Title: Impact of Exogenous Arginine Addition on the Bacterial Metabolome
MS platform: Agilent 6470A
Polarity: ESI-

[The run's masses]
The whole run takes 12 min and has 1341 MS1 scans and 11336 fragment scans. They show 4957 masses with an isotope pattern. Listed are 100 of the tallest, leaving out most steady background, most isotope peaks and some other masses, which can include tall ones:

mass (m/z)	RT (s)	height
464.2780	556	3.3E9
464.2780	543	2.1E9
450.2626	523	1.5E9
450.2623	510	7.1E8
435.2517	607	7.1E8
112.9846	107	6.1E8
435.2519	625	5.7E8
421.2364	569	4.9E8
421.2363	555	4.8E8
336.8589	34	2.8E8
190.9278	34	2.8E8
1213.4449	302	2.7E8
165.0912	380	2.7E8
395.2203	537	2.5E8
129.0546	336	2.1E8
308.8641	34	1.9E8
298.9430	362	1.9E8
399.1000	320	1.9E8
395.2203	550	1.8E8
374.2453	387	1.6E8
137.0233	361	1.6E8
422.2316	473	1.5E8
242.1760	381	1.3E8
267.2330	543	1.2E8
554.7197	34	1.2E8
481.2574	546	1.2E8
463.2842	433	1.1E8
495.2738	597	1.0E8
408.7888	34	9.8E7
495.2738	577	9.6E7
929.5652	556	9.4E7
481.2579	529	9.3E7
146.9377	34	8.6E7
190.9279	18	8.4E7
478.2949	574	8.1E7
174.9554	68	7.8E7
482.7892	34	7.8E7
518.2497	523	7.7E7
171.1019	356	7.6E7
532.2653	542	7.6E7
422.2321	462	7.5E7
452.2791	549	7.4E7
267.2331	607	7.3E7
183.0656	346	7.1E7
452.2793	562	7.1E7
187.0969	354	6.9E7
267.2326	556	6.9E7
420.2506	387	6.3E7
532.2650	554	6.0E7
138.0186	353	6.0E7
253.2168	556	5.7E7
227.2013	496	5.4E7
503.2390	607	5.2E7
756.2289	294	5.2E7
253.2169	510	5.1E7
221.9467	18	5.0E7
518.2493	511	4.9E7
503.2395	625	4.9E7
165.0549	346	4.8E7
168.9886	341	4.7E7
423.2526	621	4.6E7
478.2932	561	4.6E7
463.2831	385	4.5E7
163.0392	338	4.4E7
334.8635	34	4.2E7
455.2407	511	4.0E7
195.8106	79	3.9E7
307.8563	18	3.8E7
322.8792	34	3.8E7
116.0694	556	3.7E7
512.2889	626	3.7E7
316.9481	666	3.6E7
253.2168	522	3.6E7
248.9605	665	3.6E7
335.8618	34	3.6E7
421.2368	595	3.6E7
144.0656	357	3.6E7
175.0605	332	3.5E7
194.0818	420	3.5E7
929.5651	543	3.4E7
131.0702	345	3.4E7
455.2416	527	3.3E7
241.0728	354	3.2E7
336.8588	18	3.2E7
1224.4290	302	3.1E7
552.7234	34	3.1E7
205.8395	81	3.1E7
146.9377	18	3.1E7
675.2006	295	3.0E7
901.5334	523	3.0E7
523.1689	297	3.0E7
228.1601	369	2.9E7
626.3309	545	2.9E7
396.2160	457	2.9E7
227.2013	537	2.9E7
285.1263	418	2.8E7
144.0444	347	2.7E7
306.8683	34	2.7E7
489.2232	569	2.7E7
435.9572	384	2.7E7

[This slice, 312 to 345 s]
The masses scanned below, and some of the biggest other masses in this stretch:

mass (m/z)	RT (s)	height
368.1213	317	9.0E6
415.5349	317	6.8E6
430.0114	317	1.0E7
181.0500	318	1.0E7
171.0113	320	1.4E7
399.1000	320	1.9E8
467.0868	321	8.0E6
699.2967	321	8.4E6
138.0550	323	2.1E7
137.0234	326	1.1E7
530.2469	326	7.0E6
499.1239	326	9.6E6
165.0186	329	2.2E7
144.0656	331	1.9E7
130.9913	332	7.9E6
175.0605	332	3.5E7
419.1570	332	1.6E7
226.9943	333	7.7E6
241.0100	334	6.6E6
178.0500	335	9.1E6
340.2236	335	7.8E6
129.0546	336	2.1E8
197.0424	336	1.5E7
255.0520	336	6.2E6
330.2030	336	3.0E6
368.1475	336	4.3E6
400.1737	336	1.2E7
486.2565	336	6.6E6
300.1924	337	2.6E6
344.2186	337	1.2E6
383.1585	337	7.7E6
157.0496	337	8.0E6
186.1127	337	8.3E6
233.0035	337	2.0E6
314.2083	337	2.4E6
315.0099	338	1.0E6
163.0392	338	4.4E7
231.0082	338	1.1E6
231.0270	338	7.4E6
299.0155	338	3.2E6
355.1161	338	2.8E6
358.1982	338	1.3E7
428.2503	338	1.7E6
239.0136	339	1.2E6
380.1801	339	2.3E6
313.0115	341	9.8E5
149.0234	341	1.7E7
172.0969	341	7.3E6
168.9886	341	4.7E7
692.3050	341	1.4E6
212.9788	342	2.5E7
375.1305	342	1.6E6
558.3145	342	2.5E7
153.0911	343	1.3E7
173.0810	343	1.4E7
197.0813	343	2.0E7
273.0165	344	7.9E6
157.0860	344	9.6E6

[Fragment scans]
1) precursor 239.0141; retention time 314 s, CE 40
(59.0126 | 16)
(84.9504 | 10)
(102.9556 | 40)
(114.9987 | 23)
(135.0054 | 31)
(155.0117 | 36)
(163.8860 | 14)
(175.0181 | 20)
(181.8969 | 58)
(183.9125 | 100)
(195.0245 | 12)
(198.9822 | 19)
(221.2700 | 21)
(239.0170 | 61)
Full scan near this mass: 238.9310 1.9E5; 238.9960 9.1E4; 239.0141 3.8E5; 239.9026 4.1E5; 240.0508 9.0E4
No confident match or formula. The spectrum may be mixed.

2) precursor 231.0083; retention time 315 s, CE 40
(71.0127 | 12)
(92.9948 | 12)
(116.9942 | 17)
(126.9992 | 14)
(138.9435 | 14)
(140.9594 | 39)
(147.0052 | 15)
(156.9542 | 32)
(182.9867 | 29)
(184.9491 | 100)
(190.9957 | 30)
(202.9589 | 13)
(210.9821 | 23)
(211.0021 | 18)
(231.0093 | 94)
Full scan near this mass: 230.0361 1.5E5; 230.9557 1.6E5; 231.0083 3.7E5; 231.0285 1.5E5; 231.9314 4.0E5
Likely inorganic or metal-containing ion. The spectrum may be mixed.

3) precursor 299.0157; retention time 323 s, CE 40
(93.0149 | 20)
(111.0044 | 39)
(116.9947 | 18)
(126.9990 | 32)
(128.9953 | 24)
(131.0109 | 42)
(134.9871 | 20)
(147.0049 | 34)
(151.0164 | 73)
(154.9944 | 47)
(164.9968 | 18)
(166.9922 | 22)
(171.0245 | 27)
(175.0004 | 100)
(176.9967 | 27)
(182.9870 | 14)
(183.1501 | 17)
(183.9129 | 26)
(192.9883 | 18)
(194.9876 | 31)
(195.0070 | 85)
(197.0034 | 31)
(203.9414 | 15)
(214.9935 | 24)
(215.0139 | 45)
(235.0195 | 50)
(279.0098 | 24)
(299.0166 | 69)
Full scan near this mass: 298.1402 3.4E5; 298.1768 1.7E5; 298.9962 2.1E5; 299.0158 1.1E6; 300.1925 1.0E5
Ion formula C8H6F7O4-; adduct and structure open.
Peak formulas, by exact mass: 116.9947 C5F3-; 131.0109 C6H2F3-; 147.0049 C6H2F3O-; 171.0245 C6H4F5-; 175.0004 C4H3F4O3-; 192.9883 C5F7-; 235.0195 C7H5F6O2-; 279.0098 C8H5F6O4-; 299.0166 precursor

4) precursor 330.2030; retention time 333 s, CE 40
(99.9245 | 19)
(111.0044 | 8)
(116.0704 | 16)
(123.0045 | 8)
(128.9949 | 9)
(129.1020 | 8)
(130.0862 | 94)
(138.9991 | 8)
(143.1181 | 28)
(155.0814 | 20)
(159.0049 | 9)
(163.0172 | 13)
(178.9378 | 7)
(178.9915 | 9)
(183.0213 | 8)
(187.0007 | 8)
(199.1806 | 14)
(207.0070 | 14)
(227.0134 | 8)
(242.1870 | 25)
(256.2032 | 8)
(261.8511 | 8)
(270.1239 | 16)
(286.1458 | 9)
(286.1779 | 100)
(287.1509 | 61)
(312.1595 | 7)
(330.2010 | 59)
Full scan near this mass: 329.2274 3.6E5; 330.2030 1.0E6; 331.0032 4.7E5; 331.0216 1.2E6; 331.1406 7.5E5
Ion formula probably C15H28N3O5-.
Possible structures for C15H29N3O5 [M-H]- (probability): Thr-Val-Leu, CC(C)CC(NC(=O)C(NC(=O)C(N)C(C)O)C(C)C)C(=O)O 0.14; Val-Thr-Ile, CCC(C)C(NC(=O)C(NC(=O)C(N)C(C)C)C(C)O)C(=O)O 0.06; Thr-Val-Ile, CCC(C)C(NC(=O)C(NC(=O)C(N)C(C)O)C(C)C)C(=O)O 0.06; Val-Thr-Leu, CC(C)CC(NC(=O)C(NC(=O)C(N)C(C)C)C(C)O)C(=O)O 0.05; none of these 0.69
Peak formulas, by exact mass: 116.0704 C5H10NO2-; 128.9949 C3HN2O4-; 129.1020 C6H13N2O-; 130.0862 C6H12NO2-; 143.1181 C7H15N2O-; 155.0814 C7H11N2O2-; 159.0049 C4H3N2O5-; 199.1806 C11H23N2O-; 242.1870 C12H24N3O2-; 256.2032 C13H26N3O2-; 286.1779 C13H24N3O4-; 330.2010 precursor

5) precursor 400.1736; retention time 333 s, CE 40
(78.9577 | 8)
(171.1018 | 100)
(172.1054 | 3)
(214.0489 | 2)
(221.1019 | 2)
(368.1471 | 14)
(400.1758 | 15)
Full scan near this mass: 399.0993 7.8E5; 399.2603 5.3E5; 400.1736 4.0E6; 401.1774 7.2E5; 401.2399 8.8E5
Likely formula C15H32NO9P ([M-H]-, ion C15H31NO9P-). Class: Glycerophospholipids.
Peak formulas, by exact mass: 78.9577 O3P-; 171.1018 C9H15O3-; 368.1471 C14H27NO8P-; 400.1758 precursor

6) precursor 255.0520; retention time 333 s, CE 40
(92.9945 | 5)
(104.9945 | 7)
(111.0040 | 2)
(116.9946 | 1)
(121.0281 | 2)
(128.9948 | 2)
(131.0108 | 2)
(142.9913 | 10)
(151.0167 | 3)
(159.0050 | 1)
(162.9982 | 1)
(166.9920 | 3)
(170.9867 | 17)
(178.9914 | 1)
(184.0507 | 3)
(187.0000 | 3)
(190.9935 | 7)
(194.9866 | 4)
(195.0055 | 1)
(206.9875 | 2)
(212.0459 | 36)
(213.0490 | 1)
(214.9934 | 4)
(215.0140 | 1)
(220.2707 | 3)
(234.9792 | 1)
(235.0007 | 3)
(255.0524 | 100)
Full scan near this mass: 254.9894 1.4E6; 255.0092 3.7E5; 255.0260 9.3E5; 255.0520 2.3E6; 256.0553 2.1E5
Likely formula C12H8N4O3 ([M-H]-, ion C12H7N4O3-). The spectrum may be mixed.

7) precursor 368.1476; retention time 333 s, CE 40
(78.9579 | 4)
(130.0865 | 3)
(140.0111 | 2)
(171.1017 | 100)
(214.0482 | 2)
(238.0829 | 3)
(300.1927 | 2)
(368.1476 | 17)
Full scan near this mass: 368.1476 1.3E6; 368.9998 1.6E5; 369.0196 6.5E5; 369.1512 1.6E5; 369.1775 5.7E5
Comes out with scan 5, whose fragments include this mass, so it may be a piece broken off in the ion source. Going by this scan only: Likely formula C14H28NO8P ([M-H]-, ion C14H27NO8P-). Class: Glycerophospholipids.
Peak formulas, by exact mass: 78.9579 O3P-; 171.1017 C9H15O3-; 368.1476 precursor

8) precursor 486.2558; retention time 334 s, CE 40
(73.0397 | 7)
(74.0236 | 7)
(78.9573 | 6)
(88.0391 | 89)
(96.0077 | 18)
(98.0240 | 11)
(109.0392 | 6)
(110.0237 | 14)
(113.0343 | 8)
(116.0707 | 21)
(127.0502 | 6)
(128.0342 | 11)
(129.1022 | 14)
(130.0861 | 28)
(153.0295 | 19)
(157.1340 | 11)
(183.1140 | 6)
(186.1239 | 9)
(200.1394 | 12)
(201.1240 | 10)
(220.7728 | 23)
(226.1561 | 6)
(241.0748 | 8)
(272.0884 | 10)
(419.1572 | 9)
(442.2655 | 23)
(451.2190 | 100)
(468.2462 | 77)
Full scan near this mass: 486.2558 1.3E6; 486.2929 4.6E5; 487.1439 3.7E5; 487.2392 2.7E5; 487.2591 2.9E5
Likely formula C21H37N5O8 ([M-H]-, ion C21H36N5O8-).
Peak formulas, by exact mass: 73.0397 C2H5N2O-; 74.0236 C2H4NO2-; 88.0391 C3H6NO2-; 96.0077 C4H2NO2-; 98.0240 C4H4NO2-; 109.0392 C5H5N2O-; 110.0237 C5H4NO2-; 113.0343 C4H5N2O2-; 116.0707 C5H10NO2-; 127.0502 C5H7N2O2-; 128.0342 C5H6NO3-; 129.1022 C6H13N2O-; 130.0861 C6H12NO2-; 153.0295 C6H5N2O3-; 157.1340 C8H17N2O-; 183.1140 C9H15N2O2-; 186.1239 C8H16N3O2-; 200.1394 C9H18N3O2-; 201.1240 C9H17N2O3-; 241.0748 C17H9N2-; 272.0884 C10H14N3O6-; 442.2655 C20H36N5O6-; 451.2190 C21H31N4O7-; 468.2462 C21H34N5O7-

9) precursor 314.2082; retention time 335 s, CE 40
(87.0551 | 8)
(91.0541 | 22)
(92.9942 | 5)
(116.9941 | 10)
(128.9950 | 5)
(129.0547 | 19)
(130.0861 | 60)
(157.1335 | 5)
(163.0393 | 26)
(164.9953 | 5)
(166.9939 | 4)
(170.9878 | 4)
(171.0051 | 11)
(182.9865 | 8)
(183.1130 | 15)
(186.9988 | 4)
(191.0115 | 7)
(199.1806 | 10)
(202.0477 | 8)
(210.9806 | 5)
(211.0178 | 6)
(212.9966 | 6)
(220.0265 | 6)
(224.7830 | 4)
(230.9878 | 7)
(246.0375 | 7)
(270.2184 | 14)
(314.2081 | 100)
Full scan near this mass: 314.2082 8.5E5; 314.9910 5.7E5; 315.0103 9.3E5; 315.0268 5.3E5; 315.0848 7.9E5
Ion formula C15H28N3O4-; adduct and structure open.
Peak formulas, by exact mass: 87.0551 C3H7N2O-; 91.0541 C7H7-; 116.9941 C2HN2O4-; 128.9950 C3HN2O4-; 129.0547 C6H9O3-; 130.0861 C6H12NO2-; 157.1335 C8H17N2O-; 163.0393 C9H7O3-; 183.1130 C9H15N2O2-; 199.1806 C11H23N2O-; 270.2184 C14H28N3O2-; 314.2081 precursor

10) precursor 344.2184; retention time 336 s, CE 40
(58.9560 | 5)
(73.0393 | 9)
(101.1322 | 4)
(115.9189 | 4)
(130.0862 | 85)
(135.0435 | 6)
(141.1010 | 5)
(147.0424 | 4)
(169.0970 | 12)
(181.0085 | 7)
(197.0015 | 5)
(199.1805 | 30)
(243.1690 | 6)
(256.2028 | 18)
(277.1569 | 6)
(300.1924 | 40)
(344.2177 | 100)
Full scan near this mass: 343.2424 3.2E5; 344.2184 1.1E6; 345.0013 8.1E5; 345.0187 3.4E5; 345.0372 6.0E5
Likely formula C16H31N3O5 ([M-H]-, ion C16H30N3O5-). Class: Polypeptides.
Possible structures for C16H31N3O5 [M-H]- (probability): Thr-Leu-Leu, CC(C)CC(NC(=O)C(CC(C)C)NC(=O)C(N)C(C)O)C(=O)O 0.05; Thr-Leu-Ile, CCC(C)C(NC(=O)C(CC(C)C)NC(=O)C(N)C(C)O)C(=O)O 0.05; Thr-Ile-Leu, CCC(C)C(NC(=O)C(N)C(C)O)C(=O)NC(CC(C)C)C(=O)O 0.04; none of these 0.86
Peak formulas, by exact mass: 73.0393 C2H5N2O-; 101.1322 C7H17-; 130.0862 C6H12NO2-; 135.0435 C8H7O2-; 141.1010 C7H13N2O-; 169.0970 C8H13N2O2-; 199.1805 C11H23N2O-; 243.1690 C12H23N2O3-; 256.2028 C13H26N3O2-; 300.1924 C14H26N3O4-; 344.2177 precursor

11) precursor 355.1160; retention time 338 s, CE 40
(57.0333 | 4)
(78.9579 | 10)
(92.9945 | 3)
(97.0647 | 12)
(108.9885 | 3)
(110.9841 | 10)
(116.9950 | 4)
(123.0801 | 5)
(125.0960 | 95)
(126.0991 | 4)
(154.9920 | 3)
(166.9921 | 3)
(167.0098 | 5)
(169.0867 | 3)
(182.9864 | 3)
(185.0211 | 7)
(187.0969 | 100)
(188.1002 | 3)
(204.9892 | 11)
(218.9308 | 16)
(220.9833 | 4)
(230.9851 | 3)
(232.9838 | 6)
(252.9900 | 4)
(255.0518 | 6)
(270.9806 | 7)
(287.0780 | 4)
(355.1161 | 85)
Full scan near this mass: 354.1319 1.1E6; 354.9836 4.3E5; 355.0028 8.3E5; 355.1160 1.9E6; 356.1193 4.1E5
Likely formula C13H25O9P ([M-H]-, ion C13H24O9P-). Class: Glycerophospholipids.
Possible structures for C13H25O9P [M-H]- (probability): COP(=O)(O)OCC(O)COC(=O)CCCCCCCC(=O)O (in silico) 0.07; COP(=O)(O)OCC(CO)OC(=O)CCCCCCCC(=O)O (in silico) 0.03; none of these 0.90
Peak formulas, by exact mass: 78.9579 O3P-; 97.0647 C6H9O-; 110.9841 CH4O4P-; 123.0801 C8H11O-; 125.0960 C8H13O-; 167.0098 C4H8O5P-; 185.0211 C4H10O6P-; 187.0969 C9H15O4-; 355.1161 precursor

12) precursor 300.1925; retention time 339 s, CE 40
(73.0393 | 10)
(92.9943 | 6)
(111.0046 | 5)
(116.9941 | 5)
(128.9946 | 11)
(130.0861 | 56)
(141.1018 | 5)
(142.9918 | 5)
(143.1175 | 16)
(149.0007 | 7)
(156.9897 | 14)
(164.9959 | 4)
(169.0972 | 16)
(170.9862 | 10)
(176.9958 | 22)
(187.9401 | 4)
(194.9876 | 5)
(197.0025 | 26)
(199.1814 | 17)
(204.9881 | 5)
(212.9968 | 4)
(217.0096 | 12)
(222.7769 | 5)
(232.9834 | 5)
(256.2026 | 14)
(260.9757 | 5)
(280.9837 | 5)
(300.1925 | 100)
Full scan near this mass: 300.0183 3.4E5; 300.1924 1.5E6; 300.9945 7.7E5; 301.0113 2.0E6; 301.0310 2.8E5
Ion formula C14H26N3O4-; adduct and structure open. Possibly formed in the source.
Peak formulas, by exact mass: 73.0393 C2H5N2O-; 116.9941 C2HN2O4-; 128.9946 C3HN2O4-; 130.0861 C6H12NO2-; 141.1018 C7H13N2O-; 143.1175 C7H15N2O-; 169.0972 C8H13N2O2-; 199.1814 C11H23N2O-; 256.2026 C13H26N3O2-; 300.1925 precursor

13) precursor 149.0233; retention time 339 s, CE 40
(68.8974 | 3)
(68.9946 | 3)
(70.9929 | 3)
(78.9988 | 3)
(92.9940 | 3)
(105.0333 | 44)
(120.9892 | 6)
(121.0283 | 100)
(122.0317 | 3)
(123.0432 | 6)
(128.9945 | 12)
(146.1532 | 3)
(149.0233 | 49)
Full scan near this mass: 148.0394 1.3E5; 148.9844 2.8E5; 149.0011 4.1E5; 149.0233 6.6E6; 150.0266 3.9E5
Ion formula C8H5O3-; adduct and structure open.
Peak formulas, by exact mass: 105.0333 C7H5O-; 121.0283 C7H5O2-; 149.0233 precursor

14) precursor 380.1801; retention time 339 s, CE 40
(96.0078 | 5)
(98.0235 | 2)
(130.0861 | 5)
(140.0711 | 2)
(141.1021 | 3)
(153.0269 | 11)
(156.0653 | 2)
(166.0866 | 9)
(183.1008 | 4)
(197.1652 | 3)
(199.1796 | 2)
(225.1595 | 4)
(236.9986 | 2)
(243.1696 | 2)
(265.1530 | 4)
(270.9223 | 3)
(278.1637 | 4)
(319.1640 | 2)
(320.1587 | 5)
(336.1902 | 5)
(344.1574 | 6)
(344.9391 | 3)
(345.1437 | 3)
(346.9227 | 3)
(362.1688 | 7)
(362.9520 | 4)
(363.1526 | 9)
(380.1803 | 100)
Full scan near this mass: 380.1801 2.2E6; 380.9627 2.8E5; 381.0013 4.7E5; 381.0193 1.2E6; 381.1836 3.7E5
Ion formula C18H26N3O6-; adduct and structure open. This ion alone may not settle the call.
Peak formulas, by exact mass: 96.0078 C4H2NO2-; 98.0235 C4H4NO2-; 130.0861 C6H12NO2-; 140.0711 C7H10NO2-; 141.1021 C7H13N2O-; 156.0653 C7H10NO3-; 166.0866 C9H12NO2-; 183.1008 C10H15O3-; 197.1652 C11H21N2O-; 225.1595 C12H21N2O2-; 243.1696 C12H23N2O3-; 265.1530 C14H21N2O3-; 319.1640 C17H23N2O4-; 320.1587 C16H22N3O4-; 336.1902 C17H26N3O4-; 344.1574 C18H22N3O4-; 345.1437 C18H21N2O5-; 362.1688 C18H24N3O5-; 363.1526 C18H23N2O6-; 380.1803 precursor

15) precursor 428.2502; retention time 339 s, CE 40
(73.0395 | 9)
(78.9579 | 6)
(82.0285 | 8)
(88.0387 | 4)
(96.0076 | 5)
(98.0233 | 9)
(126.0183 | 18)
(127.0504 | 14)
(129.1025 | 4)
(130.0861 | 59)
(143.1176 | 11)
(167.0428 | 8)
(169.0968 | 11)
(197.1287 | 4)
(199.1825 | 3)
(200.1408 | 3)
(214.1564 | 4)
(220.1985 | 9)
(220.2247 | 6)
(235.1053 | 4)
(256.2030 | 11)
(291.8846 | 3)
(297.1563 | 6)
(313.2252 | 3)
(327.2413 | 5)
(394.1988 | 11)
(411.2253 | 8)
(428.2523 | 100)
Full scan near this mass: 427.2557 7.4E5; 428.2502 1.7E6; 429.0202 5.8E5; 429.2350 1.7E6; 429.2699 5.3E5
Likely formula C19H35N5O6 ([M-H]-, ion C19H34N5O6-).
Peak formulas, by exact mass: 73.0395 C2H5N2O-; 82.0285 C4H4NO-; 88.0387 C3H6NO2-; 96.0076 C4H2NO2-; 98.0233 C4H4NO2-; 126.0183 C5H4NO3-; 127.0504 C5H7N2O2-; 129.1025 C6H13N2O-; 130.0861 C6H12NO2-; 143.1176 C7H15N2O-; 169.0968 C8H13N2O2-; 197.1287 C10H17N2O2-; 327.2413 C16H31N4O3-; 411.2253 C19H31N4O6-; 428.2523 precursor

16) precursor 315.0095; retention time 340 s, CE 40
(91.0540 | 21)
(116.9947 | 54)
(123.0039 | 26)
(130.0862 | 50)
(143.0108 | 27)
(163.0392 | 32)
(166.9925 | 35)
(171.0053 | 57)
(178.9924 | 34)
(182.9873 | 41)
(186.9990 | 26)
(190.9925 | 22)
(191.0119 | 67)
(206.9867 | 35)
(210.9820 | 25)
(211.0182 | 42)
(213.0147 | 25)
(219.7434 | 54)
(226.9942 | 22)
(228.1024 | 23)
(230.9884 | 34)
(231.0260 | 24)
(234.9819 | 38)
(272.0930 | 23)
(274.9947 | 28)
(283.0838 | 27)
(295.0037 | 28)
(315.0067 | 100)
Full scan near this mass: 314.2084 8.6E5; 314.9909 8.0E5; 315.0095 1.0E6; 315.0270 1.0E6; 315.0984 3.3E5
Losses from the precursor: HF to 295.0037. The spectrum may be mixed.

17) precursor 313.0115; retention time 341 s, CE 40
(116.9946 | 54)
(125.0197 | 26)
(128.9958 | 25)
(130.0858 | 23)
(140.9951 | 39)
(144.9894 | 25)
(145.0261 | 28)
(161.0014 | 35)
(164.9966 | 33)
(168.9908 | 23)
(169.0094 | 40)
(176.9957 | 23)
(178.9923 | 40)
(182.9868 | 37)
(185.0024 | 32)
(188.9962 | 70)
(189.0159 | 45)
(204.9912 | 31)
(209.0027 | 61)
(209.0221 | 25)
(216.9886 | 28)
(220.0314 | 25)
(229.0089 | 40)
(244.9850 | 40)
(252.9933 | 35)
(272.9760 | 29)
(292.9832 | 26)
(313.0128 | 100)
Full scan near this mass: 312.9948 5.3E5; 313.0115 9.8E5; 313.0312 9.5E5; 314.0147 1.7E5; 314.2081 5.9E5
Candidate ion formulas, none certain: C11H9N2O7S- 0.09. The spectrum may be mixed.

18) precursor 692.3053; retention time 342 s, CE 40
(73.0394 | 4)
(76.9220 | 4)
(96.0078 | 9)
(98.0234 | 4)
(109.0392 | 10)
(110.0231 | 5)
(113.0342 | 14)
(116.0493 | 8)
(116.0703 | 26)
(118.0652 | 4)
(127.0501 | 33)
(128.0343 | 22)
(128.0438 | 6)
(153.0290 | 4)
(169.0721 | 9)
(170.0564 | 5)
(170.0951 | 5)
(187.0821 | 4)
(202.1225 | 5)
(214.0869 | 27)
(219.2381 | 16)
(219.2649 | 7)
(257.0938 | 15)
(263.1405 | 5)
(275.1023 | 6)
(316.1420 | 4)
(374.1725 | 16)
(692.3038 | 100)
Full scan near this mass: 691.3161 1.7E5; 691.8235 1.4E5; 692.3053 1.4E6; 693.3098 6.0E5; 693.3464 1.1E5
Not annotated.

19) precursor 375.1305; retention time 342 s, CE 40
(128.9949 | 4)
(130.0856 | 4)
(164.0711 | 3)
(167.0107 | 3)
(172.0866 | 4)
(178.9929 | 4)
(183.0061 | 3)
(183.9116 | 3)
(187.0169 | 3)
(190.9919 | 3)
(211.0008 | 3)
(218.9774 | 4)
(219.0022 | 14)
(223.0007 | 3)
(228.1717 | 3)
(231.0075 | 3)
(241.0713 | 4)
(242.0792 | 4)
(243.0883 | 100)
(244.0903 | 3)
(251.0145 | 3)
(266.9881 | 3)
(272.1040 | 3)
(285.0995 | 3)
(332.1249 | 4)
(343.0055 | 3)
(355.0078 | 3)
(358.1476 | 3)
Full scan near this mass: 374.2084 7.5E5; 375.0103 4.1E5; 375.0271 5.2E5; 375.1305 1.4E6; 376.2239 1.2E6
Ion formula C17H19N4O6-; adduct and structure open. A better scan would help confirm this. The spectrum may be mixed.
Peak formulas, by exact mass: 172.0866 C10H10N3-; 243.0883 C12H11N4O2-; 332.1249 C16H18N3O5-

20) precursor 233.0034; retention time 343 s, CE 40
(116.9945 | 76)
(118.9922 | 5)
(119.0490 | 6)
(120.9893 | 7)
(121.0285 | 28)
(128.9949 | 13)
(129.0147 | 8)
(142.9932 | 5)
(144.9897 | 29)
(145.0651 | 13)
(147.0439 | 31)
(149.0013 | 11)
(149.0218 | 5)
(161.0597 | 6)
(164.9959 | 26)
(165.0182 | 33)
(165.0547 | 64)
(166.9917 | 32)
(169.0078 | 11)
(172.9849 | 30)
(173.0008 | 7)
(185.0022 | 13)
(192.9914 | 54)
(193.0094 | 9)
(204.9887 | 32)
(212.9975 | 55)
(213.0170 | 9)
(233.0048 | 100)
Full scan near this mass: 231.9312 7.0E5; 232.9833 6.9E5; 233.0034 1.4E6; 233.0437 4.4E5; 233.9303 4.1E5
Ion formula probably C7H3F6O2-. This ion alone may not settle the call. The spectrum may be mixed.

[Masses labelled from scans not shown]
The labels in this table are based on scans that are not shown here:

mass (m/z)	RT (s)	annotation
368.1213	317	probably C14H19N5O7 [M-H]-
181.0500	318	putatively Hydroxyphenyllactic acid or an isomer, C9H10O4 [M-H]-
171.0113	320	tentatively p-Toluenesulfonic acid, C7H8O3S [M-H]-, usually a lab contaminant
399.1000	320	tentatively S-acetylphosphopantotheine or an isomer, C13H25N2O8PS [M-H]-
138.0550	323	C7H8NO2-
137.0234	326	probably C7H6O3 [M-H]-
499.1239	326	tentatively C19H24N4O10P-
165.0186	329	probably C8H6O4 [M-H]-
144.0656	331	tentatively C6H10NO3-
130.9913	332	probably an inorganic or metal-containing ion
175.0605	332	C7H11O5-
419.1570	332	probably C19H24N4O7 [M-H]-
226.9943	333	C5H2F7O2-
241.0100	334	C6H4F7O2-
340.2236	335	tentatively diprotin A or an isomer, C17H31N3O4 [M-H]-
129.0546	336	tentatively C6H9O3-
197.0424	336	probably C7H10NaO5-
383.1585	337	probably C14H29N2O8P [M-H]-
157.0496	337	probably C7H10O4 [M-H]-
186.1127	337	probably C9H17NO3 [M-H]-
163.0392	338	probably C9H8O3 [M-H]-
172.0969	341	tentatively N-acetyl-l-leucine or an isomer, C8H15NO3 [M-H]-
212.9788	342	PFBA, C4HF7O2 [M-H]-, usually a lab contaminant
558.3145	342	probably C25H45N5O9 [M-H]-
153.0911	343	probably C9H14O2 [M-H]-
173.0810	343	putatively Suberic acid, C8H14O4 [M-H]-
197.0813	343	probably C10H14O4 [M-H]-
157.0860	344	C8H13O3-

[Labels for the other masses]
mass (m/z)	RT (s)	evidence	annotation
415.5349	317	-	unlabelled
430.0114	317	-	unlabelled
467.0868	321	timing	probably [M-H+HCOONa]- of the molecule that gives 399.1000 (tentatively S-acetylphosphopantotheine or an isomer)
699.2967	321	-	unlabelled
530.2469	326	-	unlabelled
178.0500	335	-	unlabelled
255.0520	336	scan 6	probably C12H8N4O3 [M-H]- (the spectrum may be mixed)
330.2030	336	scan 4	tentatively C15H28N3O5-
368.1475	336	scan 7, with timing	C14H27NO8P-, probably an in-source fragment of the molecule that gives 400.1737 (C15H32NO9P)
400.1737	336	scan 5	probably C15H32NO9P [M-H]-
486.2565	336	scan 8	probably C21H37N5O8 [M-H]-
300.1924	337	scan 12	C14H26N3O4-
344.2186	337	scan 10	probably C16H31N3O5 [M-H]-
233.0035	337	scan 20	tentatively C7H3F6O2- (the spectrum may be mixed)
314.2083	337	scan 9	C15H28N3O4-
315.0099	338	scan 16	unlabelled
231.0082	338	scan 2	probably an inorganic or metal-containing ion
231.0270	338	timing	probably [M-H+HCOONa]- of the molecule that gives 163.0392 (C9H8O3)
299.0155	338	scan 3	C8H6F7O4-
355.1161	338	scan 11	probably C13H25O9P [M-H]-
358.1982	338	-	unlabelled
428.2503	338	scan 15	probably C19H35N5O6 [M-H]-
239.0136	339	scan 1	unlabelled
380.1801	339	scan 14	probably C18H26N3O6-
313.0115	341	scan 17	unlabelled
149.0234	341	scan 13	C8H5O3-
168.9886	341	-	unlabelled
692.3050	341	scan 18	unlabelled
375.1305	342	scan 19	probably C17H19N4O6- (the spectrum may be mixed)
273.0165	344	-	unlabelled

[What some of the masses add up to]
- At 320 s, 2 masses probably come from one molecule, tentatively S-acetylphosphopantotheine or an isomer (C13H25N2O8PS): 399.1000 [M-H]- and 467.0868 [M-H+HCOONa]-.
- At 336 s, 2 masses probably come from one molecule, C15H32NO9P: 400.1737 [M-H]- and 368.1475 fragment.
- At 338 s, 2 masses probably come from one molecule, C9H8O3: 163.0392 [M-H]- and 231.0270 [M-H+HCOONa]-.